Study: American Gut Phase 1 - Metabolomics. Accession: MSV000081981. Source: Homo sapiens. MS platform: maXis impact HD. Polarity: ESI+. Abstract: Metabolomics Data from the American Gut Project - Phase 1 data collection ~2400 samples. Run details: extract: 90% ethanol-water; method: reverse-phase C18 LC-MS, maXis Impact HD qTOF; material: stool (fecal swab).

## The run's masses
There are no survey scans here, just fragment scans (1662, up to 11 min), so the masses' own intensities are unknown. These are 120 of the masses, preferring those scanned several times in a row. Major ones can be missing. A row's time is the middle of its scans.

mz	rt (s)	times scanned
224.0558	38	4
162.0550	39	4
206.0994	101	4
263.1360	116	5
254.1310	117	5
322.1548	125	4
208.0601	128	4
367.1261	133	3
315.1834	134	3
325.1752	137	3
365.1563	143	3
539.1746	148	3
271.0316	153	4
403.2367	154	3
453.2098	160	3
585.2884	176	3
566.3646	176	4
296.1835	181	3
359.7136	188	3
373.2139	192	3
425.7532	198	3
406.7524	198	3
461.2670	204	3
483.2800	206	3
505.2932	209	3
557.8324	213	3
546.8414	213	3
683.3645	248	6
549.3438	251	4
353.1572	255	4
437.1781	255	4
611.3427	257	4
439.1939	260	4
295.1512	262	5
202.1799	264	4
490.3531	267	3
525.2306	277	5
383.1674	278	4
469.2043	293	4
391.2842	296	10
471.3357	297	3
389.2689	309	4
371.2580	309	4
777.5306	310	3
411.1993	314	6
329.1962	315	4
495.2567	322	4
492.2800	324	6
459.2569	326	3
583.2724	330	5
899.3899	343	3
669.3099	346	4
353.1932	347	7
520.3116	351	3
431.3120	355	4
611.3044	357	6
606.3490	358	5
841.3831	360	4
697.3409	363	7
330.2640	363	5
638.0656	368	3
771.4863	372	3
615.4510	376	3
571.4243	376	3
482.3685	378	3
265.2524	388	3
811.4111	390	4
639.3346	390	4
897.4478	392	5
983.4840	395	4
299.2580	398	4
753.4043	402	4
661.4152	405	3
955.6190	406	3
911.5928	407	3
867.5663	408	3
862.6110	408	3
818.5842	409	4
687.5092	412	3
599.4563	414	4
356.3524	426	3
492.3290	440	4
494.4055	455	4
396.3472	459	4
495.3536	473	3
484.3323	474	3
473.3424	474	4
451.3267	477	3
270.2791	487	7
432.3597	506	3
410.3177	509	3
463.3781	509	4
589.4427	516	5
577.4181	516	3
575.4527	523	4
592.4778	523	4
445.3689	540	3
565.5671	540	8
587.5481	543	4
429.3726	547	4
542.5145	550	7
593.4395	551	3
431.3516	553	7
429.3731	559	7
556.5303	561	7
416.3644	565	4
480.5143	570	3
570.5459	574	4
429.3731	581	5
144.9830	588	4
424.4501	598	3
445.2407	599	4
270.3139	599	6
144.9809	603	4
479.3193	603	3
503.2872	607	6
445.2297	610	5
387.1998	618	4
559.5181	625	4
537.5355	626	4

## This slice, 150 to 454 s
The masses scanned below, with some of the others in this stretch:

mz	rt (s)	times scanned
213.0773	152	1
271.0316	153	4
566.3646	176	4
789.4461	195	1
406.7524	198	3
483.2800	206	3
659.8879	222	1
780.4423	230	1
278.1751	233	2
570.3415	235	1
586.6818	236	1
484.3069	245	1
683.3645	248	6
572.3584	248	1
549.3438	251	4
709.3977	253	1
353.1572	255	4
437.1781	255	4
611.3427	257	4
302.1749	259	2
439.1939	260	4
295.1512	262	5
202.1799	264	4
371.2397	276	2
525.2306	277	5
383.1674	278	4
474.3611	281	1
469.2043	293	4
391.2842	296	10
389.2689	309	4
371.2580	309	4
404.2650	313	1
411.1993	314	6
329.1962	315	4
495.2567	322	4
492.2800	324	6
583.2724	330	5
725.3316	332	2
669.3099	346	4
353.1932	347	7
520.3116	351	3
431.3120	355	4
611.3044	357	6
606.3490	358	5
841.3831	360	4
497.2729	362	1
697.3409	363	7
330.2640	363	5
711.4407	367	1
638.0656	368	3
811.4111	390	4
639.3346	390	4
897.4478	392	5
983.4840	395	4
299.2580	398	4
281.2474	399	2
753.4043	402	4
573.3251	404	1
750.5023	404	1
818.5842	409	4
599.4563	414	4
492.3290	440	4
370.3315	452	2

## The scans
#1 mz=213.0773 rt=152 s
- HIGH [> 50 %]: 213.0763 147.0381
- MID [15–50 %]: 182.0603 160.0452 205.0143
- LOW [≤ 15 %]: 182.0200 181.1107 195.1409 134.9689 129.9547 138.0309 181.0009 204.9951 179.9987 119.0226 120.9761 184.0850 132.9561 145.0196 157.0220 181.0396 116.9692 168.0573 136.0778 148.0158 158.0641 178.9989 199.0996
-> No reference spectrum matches. Formula: undetermined.

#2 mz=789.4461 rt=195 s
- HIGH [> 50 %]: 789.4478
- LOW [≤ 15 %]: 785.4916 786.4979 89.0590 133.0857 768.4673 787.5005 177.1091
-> Composition C34H70NaO18+; not identified further. Another ion of the same compound would help confirm this.

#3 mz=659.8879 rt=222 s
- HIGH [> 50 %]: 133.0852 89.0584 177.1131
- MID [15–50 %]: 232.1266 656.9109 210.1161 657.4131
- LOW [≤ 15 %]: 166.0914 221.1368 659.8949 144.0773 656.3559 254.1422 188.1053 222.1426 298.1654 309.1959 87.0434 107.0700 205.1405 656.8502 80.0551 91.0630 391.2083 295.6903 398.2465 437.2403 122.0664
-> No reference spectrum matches. Formula: undetermined. By mass alone: 107.0700 C4H11O3+, 87.0434 C4H7O2+.

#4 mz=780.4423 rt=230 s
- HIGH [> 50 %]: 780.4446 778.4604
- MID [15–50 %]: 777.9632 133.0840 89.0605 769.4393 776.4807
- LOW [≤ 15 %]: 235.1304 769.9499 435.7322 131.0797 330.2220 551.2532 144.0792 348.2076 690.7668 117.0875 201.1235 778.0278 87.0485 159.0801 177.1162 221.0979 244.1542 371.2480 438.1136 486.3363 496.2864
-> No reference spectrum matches. Formula: undetermined. By mass alone: 89.0605 C4H9O2+.

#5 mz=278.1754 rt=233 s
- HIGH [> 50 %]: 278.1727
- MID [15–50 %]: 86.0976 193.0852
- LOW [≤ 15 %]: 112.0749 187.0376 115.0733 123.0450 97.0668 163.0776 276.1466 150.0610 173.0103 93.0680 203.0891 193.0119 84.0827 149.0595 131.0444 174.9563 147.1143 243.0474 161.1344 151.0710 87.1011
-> Ion C16H24NO3+, likely [M+H]+ of C16H23NO3; structure open.

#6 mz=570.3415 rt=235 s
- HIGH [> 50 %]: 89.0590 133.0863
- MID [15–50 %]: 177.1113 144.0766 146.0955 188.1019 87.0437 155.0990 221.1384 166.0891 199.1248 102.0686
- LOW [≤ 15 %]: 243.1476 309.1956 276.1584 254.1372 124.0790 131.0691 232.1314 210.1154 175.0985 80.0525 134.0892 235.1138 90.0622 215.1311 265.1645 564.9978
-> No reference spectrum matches. Formula: undetermined. By mass alone: 146.0955 C10H12N+, 133.0863 C6H13O3+, 89.0590 C4H9O2+, 87.0437 C4H7O2+.

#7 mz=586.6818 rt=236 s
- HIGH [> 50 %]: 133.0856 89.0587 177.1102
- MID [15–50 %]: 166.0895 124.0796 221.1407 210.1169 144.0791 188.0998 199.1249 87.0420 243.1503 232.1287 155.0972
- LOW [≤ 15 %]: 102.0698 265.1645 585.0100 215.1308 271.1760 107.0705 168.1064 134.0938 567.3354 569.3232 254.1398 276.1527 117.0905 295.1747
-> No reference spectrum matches. Formula: undetermined. By mass alone: 107.0705 C4H11O3+, 89.0587 C4H9O2+.

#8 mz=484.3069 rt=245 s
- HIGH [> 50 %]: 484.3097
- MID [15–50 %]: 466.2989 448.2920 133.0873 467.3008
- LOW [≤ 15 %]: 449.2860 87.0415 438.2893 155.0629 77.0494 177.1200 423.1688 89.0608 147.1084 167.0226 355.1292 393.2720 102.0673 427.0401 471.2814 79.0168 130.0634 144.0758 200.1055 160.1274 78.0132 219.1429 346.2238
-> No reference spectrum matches. Formula: undetermined. By mass alone: 144.0758 C5H10N3O2+, 79.0168 C5H3O+.

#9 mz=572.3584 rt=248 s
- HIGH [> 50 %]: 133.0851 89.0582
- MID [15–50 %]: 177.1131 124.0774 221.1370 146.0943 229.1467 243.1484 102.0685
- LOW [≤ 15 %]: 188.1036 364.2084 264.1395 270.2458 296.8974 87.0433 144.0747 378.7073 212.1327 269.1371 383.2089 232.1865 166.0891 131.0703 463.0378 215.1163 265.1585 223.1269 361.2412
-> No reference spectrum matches. Formula: undetermined. By mass alone: 131.0703 C6H11O3+, 87.0433 C4H7O2+.

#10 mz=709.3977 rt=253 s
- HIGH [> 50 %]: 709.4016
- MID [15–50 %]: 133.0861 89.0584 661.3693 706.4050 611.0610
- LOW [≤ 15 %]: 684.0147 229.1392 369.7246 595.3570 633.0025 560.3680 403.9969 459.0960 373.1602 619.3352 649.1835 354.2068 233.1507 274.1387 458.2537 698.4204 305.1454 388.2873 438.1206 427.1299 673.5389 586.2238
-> Best ion formula, uncertain: C32H62NaO15+. Another ion of the same compound would help confirm this.

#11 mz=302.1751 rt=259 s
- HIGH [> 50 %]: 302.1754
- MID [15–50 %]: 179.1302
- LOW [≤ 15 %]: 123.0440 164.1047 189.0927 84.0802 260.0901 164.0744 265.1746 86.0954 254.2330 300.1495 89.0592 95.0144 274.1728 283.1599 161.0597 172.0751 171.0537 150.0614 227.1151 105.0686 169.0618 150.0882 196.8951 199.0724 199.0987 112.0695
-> Ion C18H24NO3+, likely [M+H]+ of C18H23NO3; structure open.

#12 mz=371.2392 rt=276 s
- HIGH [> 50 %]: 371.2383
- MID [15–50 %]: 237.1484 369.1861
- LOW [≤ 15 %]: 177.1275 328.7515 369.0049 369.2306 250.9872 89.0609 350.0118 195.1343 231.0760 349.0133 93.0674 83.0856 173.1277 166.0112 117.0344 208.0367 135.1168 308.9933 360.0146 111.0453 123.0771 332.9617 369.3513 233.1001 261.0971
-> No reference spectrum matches. Formula: undetermined. By mass alone: 135.1168 C10H15+, 83.0856 C6H11+.

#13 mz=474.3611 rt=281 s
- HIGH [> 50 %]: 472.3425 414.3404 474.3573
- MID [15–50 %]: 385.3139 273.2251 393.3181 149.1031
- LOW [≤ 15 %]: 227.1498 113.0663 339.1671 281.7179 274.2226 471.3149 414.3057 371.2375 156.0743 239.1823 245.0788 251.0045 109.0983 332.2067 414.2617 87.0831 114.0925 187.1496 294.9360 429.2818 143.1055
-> Best ion formula, uncertain: C26H52NO4S+.

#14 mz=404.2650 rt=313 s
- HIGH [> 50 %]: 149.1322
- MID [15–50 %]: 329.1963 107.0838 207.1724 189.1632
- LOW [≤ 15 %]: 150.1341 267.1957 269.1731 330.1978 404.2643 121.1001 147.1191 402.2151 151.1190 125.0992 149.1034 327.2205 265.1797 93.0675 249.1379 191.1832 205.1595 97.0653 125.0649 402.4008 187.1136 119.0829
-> Ion C20H38NO7+, likely [M+NH4]+ of C20H34O7; structure open. A better scan would help confirm this. Estimated probability 0.76.
Annotated peaks: 97.0653 = C6H9O+; 121.1001 = C9H13+; 149.1322 = C11H17+; 189.1632 = C14H21+; 205.1595 = C14H21O+; 267.1957 = C16H27O3+ (loss of C4H11NO4); 269.1731 = C15H25O4+ (loss of C5H13NO3); 329.1963 = C17H29O6+ (loss of C3H9NO); 404.2643 = C20H38NO7+ (precursor)

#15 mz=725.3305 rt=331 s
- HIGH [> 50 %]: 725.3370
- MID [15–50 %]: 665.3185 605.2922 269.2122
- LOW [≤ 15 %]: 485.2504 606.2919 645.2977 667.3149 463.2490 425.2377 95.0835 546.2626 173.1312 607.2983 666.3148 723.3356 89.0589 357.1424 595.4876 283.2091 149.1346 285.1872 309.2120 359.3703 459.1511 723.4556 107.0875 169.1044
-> Best ion formula, uncertain: C34H54NaO15+. A better scan would help confirm this.

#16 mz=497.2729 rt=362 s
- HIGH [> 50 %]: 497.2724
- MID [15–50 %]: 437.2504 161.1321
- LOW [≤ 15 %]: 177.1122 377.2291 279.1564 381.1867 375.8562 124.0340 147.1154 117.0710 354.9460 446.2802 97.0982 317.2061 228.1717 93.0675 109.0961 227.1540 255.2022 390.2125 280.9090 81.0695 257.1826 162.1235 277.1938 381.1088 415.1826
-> Best ion formula, uncertain: C26H41O9+. A better scan would help confirm this.

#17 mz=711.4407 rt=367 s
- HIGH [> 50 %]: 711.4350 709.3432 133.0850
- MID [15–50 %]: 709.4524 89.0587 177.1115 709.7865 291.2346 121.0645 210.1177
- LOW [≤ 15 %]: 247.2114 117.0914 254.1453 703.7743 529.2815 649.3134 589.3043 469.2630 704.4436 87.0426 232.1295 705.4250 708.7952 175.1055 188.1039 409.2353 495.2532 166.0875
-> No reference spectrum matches. Formula: undetermined. By mass alone: 117.0914 C6H13O2+, 89.0587 C4H9O2+.

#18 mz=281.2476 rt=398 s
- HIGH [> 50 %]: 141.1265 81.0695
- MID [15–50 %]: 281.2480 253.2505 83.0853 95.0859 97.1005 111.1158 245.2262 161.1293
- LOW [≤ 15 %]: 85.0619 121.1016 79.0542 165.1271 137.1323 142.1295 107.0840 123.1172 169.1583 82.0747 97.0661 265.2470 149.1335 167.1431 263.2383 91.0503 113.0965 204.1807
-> Composition C18H33O2+; not identified further. Estimated probability 1.00.
Annotated peaks: 79.0542 = C6H7+; 81.0695 = C6H9+; 83.0853 = C6H11+ (loss of C12H22O2); 95.0859 = C7H11+ (loss of C11H22O2); 97.1005 = C7H13+ (loss of C11H20O2); 111.1158 = C8H15+ (loss of C10H18O2); 113.0965 = C7H13O+ (loss of C11H20O); 121.1016 = C9H13+ (loss of C9H20O2); 123.1172 = C9H15+ (loss of C9H18O2); 137.1323 = C10H17+ (loss of C8H16O2); 141.1265 = C9H17O+ (loss of C9H16O); 165.1271 = C11H17O+ (loss of C7H16O); 167.1431 = C11H19O+ (loss of C7H14O); 169.1583 = C11H21O+ (loss of C7H12O); 245.2262 = C18H29+ (loss of 2 H2O); 253.2505 = C17H33O+ (loss of CO); 281.2480 = C18H33O2+ (precursor)

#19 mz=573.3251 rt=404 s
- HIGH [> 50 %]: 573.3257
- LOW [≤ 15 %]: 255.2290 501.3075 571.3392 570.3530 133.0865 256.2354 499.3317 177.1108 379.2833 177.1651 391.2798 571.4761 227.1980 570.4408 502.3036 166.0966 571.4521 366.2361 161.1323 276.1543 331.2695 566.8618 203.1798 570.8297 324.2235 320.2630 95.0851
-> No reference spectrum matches. Formula: undetermined. By mass alone: 166.0966 C8H12N3O+, 161.1323 C12H17+, 133.0865 C6H13O3+, 95.0851 C7H11+.

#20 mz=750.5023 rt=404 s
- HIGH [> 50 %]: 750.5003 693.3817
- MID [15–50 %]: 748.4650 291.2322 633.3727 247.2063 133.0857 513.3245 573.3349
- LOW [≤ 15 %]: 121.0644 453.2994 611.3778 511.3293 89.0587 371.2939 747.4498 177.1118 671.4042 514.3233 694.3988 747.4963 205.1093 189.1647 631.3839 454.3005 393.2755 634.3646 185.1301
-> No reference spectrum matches. Formula: undetermined. By mass alone: 89.0587 C4H9O2+.

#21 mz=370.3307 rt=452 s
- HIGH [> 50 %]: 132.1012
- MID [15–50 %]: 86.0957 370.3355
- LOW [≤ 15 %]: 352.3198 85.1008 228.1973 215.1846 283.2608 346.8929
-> Ion C22H44NO3+, likely [M+H]+ of C22H43NO3; structure open. Estimated probability 0.96. Class: Carboxylic acids and derivatives.
Annotated peaks: 85.1008 = C6H13+; 86.0957 = C5H12N+; 132.1012 = C6H14NO2+; 352.3198 = C22H42NO2+ (loss of H2O)

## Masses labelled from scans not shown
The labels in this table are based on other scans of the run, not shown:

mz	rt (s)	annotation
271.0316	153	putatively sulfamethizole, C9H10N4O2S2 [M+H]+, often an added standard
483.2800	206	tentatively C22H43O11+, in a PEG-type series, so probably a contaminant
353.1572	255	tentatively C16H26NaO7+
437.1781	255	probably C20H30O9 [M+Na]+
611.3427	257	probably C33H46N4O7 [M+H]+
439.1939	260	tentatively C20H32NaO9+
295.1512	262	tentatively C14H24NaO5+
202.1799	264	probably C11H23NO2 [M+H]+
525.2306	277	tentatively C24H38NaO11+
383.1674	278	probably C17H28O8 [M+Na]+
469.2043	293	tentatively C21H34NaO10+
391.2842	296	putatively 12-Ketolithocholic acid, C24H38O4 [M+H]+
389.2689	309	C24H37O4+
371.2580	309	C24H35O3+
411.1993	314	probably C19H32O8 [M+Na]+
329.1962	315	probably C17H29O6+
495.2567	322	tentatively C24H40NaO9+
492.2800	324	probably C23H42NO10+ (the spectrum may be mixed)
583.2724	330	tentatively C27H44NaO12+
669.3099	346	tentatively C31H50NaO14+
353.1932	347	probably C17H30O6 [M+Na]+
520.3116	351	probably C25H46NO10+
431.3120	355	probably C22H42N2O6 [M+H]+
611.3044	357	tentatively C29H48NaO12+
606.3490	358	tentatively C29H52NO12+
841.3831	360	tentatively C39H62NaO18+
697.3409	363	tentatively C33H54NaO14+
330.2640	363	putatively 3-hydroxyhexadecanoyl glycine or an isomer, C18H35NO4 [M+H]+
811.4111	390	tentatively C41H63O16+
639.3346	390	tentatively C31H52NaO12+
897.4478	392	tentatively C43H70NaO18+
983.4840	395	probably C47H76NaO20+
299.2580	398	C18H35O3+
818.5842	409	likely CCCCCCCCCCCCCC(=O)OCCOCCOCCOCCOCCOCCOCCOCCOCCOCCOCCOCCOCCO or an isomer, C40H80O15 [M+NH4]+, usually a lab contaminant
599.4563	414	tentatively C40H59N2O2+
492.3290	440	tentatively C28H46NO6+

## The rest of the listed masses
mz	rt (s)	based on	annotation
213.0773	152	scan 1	unassigned
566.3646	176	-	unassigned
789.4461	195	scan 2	probably C34H70NaO18+
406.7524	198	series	likely a PEG-type polymer or detergent, one of a series 44.026 Da apart in neutral mass
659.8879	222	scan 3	unassigned
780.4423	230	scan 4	unassigned
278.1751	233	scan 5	probably C16H23NO3 [M+H]+
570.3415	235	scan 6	unassigned
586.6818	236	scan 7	unassigned
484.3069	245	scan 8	unassigned
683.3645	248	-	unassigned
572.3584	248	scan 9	unassigned
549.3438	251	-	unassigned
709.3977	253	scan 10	tentatively C32H62NaO15+
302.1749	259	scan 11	probably C18H23NO3 [M+H]+
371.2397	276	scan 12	unassigned
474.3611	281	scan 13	tentatively C26H52NO4S+
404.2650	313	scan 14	probably C20H34O7 [M+NH4]+
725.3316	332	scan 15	tentatively C34H54NaO15+
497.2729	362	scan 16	tentatively C26H41O9+
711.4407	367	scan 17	unassigned
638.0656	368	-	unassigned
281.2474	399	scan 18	C18H33O2+
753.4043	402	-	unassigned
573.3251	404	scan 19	unassigned
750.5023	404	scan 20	unassigned
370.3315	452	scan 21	probably C22H43NO3 [M+H]+